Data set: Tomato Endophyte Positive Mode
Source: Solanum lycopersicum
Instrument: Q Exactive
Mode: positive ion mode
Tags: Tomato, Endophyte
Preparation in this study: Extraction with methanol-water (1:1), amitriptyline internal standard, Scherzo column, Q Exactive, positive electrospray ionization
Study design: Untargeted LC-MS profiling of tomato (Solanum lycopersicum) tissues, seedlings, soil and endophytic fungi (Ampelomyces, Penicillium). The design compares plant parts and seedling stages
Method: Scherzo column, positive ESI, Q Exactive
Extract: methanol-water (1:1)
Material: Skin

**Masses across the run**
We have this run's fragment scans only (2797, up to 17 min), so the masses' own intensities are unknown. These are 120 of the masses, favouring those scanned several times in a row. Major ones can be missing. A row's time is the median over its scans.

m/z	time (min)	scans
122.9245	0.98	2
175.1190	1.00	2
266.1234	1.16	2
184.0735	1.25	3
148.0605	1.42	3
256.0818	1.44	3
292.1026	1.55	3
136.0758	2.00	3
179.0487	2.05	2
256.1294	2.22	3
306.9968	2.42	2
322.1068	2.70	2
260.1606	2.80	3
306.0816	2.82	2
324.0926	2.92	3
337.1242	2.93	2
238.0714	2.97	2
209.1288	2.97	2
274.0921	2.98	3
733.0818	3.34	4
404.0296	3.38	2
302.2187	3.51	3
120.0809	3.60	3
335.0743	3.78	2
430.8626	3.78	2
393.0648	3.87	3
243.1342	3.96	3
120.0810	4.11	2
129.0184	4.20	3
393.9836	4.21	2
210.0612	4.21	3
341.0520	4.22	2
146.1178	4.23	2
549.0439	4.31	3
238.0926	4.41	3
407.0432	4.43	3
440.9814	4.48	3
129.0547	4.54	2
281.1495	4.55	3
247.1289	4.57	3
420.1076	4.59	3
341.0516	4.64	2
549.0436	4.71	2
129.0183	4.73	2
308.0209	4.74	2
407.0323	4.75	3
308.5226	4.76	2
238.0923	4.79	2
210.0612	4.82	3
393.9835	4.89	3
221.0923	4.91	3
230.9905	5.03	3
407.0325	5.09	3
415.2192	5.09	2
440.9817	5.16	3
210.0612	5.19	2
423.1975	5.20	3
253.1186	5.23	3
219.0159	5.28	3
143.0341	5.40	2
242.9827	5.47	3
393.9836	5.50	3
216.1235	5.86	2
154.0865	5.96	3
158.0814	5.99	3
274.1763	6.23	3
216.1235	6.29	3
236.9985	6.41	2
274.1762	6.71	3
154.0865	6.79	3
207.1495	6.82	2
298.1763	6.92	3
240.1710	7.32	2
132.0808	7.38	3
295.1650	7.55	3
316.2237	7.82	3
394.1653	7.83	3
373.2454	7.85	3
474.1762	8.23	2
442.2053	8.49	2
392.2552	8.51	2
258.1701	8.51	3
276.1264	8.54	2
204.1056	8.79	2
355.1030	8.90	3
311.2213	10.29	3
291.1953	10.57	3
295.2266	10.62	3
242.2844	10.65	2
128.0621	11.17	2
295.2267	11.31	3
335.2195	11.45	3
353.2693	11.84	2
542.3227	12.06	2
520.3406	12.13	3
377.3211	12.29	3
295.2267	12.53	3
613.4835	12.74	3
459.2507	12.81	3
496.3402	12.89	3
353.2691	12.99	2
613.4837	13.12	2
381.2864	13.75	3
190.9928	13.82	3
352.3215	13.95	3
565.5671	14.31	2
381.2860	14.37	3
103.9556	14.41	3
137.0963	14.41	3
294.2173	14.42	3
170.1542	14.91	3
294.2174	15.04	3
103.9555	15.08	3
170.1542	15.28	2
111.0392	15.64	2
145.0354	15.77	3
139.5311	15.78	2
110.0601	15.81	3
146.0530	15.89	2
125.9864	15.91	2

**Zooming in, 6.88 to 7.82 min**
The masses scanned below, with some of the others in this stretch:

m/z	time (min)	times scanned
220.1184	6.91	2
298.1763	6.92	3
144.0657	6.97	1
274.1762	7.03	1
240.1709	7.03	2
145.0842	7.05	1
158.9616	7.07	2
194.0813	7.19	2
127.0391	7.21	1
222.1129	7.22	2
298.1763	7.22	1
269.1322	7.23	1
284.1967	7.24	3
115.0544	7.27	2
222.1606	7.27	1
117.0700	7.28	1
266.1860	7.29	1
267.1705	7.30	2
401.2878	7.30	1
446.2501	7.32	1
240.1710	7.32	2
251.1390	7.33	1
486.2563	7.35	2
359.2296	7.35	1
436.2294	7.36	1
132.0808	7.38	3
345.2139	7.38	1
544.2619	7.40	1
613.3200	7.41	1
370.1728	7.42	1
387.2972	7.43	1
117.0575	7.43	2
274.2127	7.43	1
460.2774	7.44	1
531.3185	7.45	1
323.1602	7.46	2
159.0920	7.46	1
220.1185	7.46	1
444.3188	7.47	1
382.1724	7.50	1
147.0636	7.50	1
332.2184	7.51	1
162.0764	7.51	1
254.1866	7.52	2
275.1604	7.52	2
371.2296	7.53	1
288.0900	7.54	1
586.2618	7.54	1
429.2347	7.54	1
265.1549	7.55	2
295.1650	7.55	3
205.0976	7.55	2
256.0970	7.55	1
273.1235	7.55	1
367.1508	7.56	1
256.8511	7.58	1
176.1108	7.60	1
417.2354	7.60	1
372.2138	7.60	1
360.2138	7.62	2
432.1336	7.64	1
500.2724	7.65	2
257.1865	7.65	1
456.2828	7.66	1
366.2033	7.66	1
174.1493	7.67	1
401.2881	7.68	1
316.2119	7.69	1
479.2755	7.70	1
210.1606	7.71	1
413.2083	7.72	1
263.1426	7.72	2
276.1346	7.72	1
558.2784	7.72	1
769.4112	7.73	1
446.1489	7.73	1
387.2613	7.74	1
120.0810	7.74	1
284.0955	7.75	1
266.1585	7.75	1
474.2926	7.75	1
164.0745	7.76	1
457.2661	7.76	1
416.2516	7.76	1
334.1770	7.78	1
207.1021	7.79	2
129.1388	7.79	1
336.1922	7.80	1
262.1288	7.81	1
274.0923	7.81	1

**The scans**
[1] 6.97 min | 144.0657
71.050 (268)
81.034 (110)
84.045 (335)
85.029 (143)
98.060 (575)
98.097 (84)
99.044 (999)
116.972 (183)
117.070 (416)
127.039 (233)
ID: Ion formula C6H10NO3+; adduct and structure open.
Candidates, with the chance of each: 0.18 Glutamic acid gamma methyl ester, COC(=O)CCC(N)C(=O)O as [M+H-H2O]+; 0.05 3-aminoadipic acid, NC(CCC(=O)O)CC(=O)O as [M+H-H2O]+; 0.04 Aminoadipate, NC(CCCC(=O)O)C(=O)O as [M+H-H2O]+; 0.04 methyl glutamate, COC(=O)C(N)CCC(=O)O as [M+H-H2O]+; 0.03 Methyl L-pyroglutamate, COC(=O)C1CCC(O)=N1 as [M+H]+; 0.66 other

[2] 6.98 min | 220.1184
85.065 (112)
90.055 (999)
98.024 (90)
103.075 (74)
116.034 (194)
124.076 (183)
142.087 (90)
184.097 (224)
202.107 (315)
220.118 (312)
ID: C9H17NO5, seen as [M+H]+. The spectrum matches pantothenic acid, CC(C)(CO)C(O)C(=O)NCCC(=O)O (MSI level 2). Class: Organic oxygen compounds / Organooxygen compounds.

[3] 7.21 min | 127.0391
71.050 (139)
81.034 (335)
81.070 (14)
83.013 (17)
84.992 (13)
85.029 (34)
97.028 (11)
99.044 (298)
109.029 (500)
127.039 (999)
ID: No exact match. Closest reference: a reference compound, Cc1cc(O)c(C)o1 ([M+H]+ 113.0597), shifted by +13.9793 (+O -H2). 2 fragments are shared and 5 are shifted. Likely C6H6O3, observed as [M+H]+. Most simply CH2 oxidized to a carbonyl, position undetermined. The scaffold is a hypothesis.

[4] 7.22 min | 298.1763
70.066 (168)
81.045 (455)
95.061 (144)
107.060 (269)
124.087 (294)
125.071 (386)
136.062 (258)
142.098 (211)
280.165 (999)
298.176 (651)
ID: C14H24N3O4+; most likely C14H23N3O4 as [M+H]+. No structure assigned.
Candidates for C14H23N3O4 [M+H]+, with the chance of each: 0.17 O=C(O)CCCCCCC(=O)NC(CO)Cc1cnc[nH]1 (in silico); 0.83 other

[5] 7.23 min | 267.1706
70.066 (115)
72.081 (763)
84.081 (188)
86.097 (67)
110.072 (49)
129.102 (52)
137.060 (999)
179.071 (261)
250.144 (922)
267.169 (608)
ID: Ion formula C14H23N2O3+; adduct and structure open. Class: Phenols.

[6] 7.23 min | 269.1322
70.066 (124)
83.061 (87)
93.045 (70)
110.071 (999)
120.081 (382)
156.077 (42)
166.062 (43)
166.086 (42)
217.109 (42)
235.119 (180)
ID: Small ions: 120.081 C8H10N+, 110.071 C5H8N3+, 93.045 C5H5N2+, 83.061 C4H7N2+, 70.066 C4H8N+. Often a marker: 120.081 (phenylalanine immonium), 110.071 (histidine immonium); isomers are possible. No formula scored well. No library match.

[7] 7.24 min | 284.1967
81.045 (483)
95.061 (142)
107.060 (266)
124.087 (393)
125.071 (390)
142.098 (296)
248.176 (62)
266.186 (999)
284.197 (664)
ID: C14H26N3O3+; most likely C14H25N3O3 as [M+H]+. No structure assigned.
Candidates for C14H25N3O3 [M+H]+, with the chance of each: 0.07 CCCCCC(O)CC(=O)NC(CO)Cc1cnc[nH]1 (in silico); 0.03 CCC(O)CCCCC(=O)NC(CO)Cc1cnc[nH]1 (in silico); 0.03 O=C(CCCCCCCO)NC(CO)Cc1cnc[nH]1 (in silico); 0.87 other

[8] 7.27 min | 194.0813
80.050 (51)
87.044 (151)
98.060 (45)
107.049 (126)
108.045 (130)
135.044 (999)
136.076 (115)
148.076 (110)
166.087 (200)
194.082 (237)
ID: Ion formula C10H12NO3+; adduct and structure open.

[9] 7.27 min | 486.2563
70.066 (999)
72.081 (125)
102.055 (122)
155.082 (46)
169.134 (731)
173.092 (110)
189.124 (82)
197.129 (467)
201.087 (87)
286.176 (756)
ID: C21H36N5O8+; most likely C21H35N5O8 as [M+H]+. No structure assigned. Class: Polypeptides.

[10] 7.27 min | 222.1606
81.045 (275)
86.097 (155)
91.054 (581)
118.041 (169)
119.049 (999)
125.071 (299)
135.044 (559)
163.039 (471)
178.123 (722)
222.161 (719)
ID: Ion formula C12H20N3O+; adduct and structure open. Another ion of the same compound would help confirm this.

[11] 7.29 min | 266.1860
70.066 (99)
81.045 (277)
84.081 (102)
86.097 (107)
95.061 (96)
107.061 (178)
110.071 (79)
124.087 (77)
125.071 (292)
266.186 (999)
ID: Ion formula C14H24N3O2+; adduct and structure open.

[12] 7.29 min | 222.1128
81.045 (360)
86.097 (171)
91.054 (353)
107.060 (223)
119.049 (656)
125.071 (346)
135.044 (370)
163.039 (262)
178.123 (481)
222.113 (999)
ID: Ion formula C12H16NO3+; adduct and structure open.

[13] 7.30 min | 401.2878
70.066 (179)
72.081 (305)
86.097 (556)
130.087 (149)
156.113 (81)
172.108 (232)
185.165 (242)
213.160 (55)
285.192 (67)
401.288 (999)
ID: C18H37N6O4+; most likely C18H36N6O4 as [M+H]+. No structure assigned. Class: Polypeptides.

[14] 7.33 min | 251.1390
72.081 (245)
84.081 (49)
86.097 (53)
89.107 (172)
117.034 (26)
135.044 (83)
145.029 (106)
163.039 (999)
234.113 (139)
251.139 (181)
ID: [M+H]+, C13H18N2O3, NCCCCNC(=O)C=Cc1ccc(O)c(O)c1, Caffeoyl putrescin [level 2]. Class: Cinnamic acids and derivatives.

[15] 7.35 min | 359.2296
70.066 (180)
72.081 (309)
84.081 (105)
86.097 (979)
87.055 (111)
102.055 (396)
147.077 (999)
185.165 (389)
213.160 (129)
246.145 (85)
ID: C16H31N4O5+; most likely C16H30N4O5 as [M+H]+. No structure assigned. Class: Polypeptides.
Candidates for C16H30N4O5 [M+H]+, with the chance of each: 0.12 Leu-Val-Gln, CC(C)CC(N)C(=O)NC(C(=O)NC(CCC(N)=O)C(=O)O)C(C)C; 0.06 Ile-Val-Gln, CCC(C)C(N)C(=O)NC(C(=O)NC(CCC(N)=O)C(=O)O)C(C)C; 0.82 other

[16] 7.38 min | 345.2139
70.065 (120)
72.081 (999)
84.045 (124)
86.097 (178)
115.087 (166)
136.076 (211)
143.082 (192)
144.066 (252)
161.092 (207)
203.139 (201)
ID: C15H29N4O5+; most likely C15H28N4O5 as [M+H]+. No structure assigned.

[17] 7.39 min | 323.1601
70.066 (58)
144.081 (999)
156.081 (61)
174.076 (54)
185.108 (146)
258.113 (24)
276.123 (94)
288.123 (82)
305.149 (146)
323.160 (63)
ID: C16H23N2O5+; most likely C16H22N2O5 as [M+H]+. No structure assigned.
Candidates for C16H22N2O5 [M+H]+, with the chance of each: 0.07 OCC1OC(O)C(NCCc2c[nH]c3ccccc23)C(O)C1O (in silico); 0.06 NCCc1cn(C2OC(CO)C(O)C(O)C2O)c2ccccc12; 0.03 OCC1OC(NCCc2c[nH]c3ccccc23)C(O)C(O)C1O (in silico); 0.84 other

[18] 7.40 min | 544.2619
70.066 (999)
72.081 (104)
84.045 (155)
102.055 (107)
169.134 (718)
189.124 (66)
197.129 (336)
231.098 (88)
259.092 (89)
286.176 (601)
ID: C23H38N5O10+; most likely C23H37N5O10 as [M+H]+. No structure assigned. Class: Polypeptides.
Candidates for C23H37N5O10 [M+H]+, with the chance of each: 0.12 CC(NC(=O)C(NC(=O)C1CCCN1C(=O)C(CCC(=O)O)NC(=O)C(N)CCC(=O)O)C(C)C)C(=O)O (in silico); 0.88 other

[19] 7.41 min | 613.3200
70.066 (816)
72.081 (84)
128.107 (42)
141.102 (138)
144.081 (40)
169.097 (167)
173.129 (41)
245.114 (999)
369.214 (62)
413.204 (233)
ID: C27H45N6O10+; most likely C27H44N6O10 as [M+H]+. No structure assigned. Class: Polypeptides.
Candidates for C27H44N6O10 [M+H]+, with the chance of each: 0.10 CC(NC(=O)C1CCCN1C(=O)C(NC(=O)C(N)C(C)C)C(C)O)C(=O)N1CCCC1C(=O)NC(CCC(=O)O)C(=O)O (in silico); 0.90 other

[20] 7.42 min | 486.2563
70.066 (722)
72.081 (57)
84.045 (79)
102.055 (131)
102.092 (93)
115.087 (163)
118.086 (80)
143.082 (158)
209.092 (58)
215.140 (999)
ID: Ion formula C21H36N5O8+; adduct and structure open. Class: Polypeptides.

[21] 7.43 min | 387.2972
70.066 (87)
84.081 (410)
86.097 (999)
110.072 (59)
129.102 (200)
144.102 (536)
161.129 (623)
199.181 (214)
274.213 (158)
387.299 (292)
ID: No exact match. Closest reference: isoleucylisoleucyllysine, CCC(C)C(N)C(=O)NC(C(=O)NC(CCCCN)C(=O)O)C(C)CC ([M+H]+ 373.2809), shifted by +14.0157 (+CH2). (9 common, 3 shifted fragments) So [M+H]+ of C19H38N4O4. Reads as one more CH2 (methylated form or homolog).

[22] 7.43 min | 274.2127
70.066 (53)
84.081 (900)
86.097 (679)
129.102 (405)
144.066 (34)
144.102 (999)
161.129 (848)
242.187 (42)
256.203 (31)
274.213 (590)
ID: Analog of Lysyl-Isoleucine (CCC(C)C(NC(=O)C(N)CCCCN)C(=O)O); mass difference +14.0157, +CH2. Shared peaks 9, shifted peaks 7. That gives C13H27N3O3 ([M+H]+). Probably one more CH2 (methylated form or homolog); the site is not known. The formula is firmer than the structure.

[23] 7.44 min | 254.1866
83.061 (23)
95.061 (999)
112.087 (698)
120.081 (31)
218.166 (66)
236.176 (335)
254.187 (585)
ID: Ion formula C13H24N3O2+; adduct and structure open. Class: Fatty Acyls.

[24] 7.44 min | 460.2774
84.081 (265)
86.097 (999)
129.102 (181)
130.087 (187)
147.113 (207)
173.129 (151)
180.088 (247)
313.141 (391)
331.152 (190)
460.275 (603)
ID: C20H38N5O7+; most likely C20H37N5O7 as [M+H]+. No structure assigned. Class: Polypeptides.

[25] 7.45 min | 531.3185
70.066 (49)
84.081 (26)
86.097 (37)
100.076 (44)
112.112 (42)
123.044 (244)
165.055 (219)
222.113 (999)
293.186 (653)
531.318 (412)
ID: Neutral formula C28H42N4O6 ([M+H]+); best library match Kukoamine A, SMILES O=C(CCc1ccc(O)c(O)c1)NCCCNCCCCNCCCNC(=O)CCc1ccc(O)c(O)c1. Could also be Kukoamine B (NCCCN(CCCCNCCCNC(=O)CCc1ccc(O)c(O)c1)C(=O)CCc1ccc(O)c(O)c1). Compound class: Phenols.

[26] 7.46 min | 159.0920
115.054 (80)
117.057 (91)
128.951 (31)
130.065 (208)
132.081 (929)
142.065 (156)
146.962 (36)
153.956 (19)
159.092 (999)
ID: C10H11N2+; most likely C10H10N2 as [M+H]+. No structure assigned.
Candidates for C10H10N2 [M+H]+, with the chance of each: 0.15 1,2,3,4-tetrahydropyrrolo[2,3-b]indole, c1ccc2c3c([nH]c2c1)NCC3; 0.85 other

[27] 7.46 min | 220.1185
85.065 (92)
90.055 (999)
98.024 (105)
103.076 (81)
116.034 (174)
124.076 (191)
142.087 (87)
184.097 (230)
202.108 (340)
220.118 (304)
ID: [M+H]+, C9H17NO5, CC(C)(CO)C(O)C(=O)NCCC(=O)O, pantothenic acid [level 2]. (Organic oxygen compounds / Organooxygen compounds)

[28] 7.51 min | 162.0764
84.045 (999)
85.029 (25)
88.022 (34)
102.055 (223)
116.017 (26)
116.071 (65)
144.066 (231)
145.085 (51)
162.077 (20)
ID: Ion formula C6H12NO4+; adduct and structure open. Class: Carboxylic acids and derivatives.

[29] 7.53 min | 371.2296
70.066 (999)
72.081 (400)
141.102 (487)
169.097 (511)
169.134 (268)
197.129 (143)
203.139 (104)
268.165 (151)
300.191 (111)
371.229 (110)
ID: C17H31N4O5+; most likely C17H30N4O5 as [M+H]+. No structure assigned. Class: Polypeptides.
Candidates for C17H30N4O5 [M+H]+, with the chance of each: 0.13 COC(=O)C(C)NC(=O)C(NC(=O)C1CCCN1C(=O)C(C)N)C(C)C (in silico); 0.87 other

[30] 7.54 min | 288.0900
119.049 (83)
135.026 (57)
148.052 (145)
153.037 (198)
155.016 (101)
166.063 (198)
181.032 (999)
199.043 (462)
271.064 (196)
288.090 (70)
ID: Ion formula C12H18NO5S+; adduct and structure open. Class: Carboxylic acids and derivatives.

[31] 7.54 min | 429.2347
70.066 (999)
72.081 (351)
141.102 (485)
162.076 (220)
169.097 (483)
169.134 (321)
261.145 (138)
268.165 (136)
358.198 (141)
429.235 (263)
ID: C19H33N4O7+; most likely C19H32N4O7 as [M+H]+. No structure assigned. Class: Polypeptides.

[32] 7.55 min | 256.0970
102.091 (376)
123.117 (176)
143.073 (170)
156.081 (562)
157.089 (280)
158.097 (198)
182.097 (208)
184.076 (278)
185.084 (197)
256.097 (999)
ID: The ion is best explained as C15H14NO3+.

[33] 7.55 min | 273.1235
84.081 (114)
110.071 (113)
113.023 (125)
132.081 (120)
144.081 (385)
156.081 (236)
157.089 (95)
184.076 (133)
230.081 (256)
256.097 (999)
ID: C15H17N2O3+; most likely C15H16N2O3 as [M+H]+. No structure assigned.

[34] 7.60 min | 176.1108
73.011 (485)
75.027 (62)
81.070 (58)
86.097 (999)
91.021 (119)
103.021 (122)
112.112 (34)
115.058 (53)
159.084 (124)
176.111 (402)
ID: C8H18NOS+; most likely C8H17NOS as [M+H]+. No structure assigned.

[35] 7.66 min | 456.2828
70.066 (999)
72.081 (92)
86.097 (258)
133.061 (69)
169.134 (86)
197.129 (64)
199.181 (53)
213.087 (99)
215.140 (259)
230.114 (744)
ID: C21H38N5O6+; most likely C21H37N5O6 as [M+H]+. No structure assigned. Class: Polypeptides.

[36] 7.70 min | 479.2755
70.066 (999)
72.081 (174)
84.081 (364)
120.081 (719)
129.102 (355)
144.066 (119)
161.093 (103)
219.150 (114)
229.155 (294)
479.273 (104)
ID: Small ions: 129.102 C6H13N2O+, 120.081 C8H10N+, 84.081 C5H10N+, 72.081 C4H10N+, 70.066 C4H8N+. Often a marker: 120.081 (phenylalanine immonium), 84.081 (lysine or pipecolate immonium), 70.066 (proline immonium); isomers are possible. Candidate ion formulas, none certain: C25H39N2O7+, score 0.49. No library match.

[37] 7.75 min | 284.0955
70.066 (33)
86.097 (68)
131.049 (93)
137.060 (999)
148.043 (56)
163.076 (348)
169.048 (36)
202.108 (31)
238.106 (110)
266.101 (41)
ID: Ion formula C13H18NO4S+; adduct and structure open. Class: Carboxylic acids and derivatives.

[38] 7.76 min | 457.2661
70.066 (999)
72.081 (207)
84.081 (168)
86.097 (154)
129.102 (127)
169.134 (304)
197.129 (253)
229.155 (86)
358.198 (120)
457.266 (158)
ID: C21H37N4O7+; most likely C21H36N4O7 as [M+H]+. No structure assigned. Class: Polypeptides.

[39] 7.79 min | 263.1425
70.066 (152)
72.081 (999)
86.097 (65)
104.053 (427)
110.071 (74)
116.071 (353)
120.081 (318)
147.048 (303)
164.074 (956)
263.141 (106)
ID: C11H23N2O3S+; most likely C11H22N2O3S as [M+H]+. No structure assigned. Class: Carboxylic acids and derivatives.
Candidates for C11H22N2O3S [M+H]+, with the chance of each: 0.19 COC(=O)C(CCSC)NC(=O)C(N)C(C)C (in silico); 0.81 other

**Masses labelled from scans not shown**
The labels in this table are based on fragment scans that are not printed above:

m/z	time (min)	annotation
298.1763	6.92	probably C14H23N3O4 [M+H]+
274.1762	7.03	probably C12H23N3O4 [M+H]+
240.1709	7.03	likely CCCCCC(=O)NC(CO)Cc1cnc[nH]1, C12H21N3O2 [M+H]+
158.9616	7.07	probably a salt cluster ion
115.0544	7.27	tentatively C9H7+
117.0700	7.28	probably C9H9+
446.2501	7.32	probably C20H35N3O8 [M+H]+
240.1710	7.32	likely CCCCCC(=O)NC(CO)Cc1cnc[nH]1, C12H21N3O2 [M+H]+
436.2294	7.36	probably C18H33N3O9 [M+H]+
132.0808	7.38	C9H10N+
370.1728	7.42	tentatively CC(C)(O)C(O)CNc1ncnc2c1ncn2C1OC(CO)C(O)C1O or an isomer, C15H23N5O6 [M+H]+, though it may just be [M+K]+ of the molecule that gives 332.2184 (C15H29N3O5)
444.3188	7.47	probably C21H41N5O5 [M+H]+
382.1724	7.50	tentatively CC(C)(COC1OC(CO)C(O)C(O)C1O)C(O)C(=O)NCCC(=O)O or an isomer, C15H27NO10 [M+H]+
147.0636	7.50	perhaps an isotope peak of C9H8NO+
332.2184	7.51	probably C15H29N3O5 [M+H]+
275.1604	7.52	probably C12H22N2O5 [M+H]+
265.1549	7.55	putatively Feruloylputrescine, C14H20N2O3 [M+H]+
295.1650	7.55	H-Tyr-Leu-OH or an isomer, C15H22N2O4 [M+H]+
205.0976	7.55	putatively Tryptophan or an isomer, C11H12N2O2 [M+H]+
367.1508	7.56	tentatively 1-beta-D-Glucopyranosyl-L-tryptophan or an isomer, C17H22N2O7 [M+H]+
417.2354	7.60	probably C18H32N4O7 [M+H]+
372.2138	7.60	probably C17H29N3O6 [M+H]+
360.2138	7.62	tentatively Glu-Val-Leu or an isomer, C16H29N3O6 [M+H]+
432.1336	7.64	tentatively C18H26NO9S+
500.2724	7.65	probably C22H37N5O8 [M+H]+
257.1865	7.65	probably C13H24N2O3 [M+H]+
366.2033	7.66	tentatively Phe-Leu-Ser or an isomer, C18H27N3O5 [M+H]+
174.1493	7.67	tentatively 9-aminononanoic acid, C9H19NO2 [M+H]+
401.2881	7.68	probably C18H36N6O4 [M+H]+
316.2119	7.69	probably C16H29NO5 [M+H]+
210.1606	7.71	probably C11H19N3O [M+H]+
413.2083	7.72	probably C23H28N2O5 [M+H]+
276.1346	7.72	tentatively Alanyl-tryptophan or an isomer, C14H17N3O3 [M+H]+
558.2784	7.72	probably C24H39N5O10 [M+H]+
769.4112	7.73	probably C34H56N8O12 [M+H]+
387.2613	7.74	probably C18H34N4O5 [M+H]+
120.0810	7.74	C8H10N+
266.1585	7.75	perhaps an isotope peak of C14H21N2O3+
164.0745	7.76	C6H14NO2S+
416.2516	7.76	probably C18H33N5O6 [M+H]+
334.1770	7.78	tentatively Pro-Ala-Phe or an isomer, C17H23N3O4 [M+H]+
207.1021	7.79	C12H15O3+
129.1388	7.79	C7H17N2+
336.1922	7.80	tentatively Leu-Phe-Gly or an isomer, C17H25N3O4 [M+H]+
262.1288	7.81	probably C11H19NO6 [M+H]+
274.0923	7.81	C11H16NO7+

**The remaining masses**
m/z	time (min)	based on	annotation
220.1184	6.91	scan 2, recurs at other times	putatively pantothenic acid, C9H17NO5 [M+H]+ (perhaps background, or a peak's tail)
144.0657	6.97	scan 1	C6H10NO3+
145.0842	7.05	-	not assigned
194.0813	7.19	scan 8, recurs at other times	C10H12NO3+ (perhaps background, or a peak's tail)
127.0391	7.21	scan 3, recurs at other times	probably C6H6O3 [M+H]+ (perhaps background, or a peak's tail)
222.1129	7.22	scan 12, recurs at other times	C12H16NO3+ (perhaps background, or a peak's tail)
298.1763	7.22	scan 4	probably C14H23N3O4 [M+H]+
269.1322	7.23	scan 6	not assigned
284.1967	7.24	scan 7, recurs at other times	probably C14H25N3O3 [M+H]+ (perhaps background, or a peak's tail)
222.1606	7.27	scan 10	probably C12H20N3O+
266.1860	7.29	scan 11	C14H24N3O2+
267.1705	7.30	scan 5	C14H23N2O3+
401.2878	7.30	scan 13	probably C18H36N6O4 [M+H]+
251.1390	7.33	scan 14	putatively Caffeoyl putrescin, C13H18N2O3 [M+H]+
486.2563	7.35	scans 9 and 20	probably C21H35N5O8 [M+H]+
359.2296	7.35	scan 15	probably C16H30N4O5 [M+H]+
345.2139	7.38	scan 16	probably C15H28N4O5 [M+H]+
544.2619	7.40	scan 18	probably C23H37N5O10 [M+H]+
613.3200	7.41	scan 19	probably C27H44N6O10 [M+H]+
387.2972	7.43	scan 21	probably C19H38N4O4 [M+H]+
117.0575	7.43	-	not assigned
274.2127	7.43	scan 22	probably C13H27N3O3 [M+H]+
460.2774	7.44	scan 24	probably C20H37N5O7 [M+H]+
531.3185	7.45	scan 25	putatively Kukoamine A or an isomer, C28H42N4O6 [M+H]+
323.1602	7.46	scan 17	probably C16H22N2O5 [M+H]+
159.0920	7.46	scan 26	probably C10H10N2 [M+H]+
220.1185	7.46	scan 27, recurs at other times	putatively pantothenic acid, C9H17NO5 [M+H]+ (perhaps background, or a peak's tail)
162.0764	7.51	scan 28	C6H12NO4+
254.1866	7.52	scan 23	C13H24N3O2+
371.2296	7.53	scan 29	probably C17H30N4O5 [M+H]+
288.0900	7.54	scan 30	C12H18NO5S+
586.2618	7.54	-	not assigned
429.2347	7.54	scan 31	probably C19H32N4O7 [M+H]+
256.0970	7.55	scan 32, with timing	probably [M+H-NH3]+ of the molecule that gives 273.1235 (C15H16N2O3)
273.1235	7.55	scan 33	probably C15H16N2O3 [M+H]+
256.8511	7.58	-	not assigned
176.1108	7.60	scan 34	probably C8H17NOS [M+H]+
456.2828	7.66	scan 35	probably C21H37N5O6 [M+H]+
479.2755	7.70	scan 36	not assigned
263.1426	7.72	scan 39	probably C11H22N2O3S [M+H]+
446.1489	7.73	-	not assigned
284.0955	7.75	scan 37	C13H18NO4S+
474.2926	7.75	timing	probably [M+NH4]+ of the molecule that gives 457.2661 (C21H36N4O7)
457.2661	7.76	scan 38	probably C21H36N4O7 [M+H]+

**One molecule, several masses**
- At 7.55 min, 2 masses probably come from one molecule, C15H16N2O3: 273.1235 [M+H]+ and 256.0970 [M+H-NH3]+.
- At 7.76 min, 2 masses probably come from one molecule, C21H36N4O7: 457.2661 [M+H]+ and 474.2926 [M+NH4]+.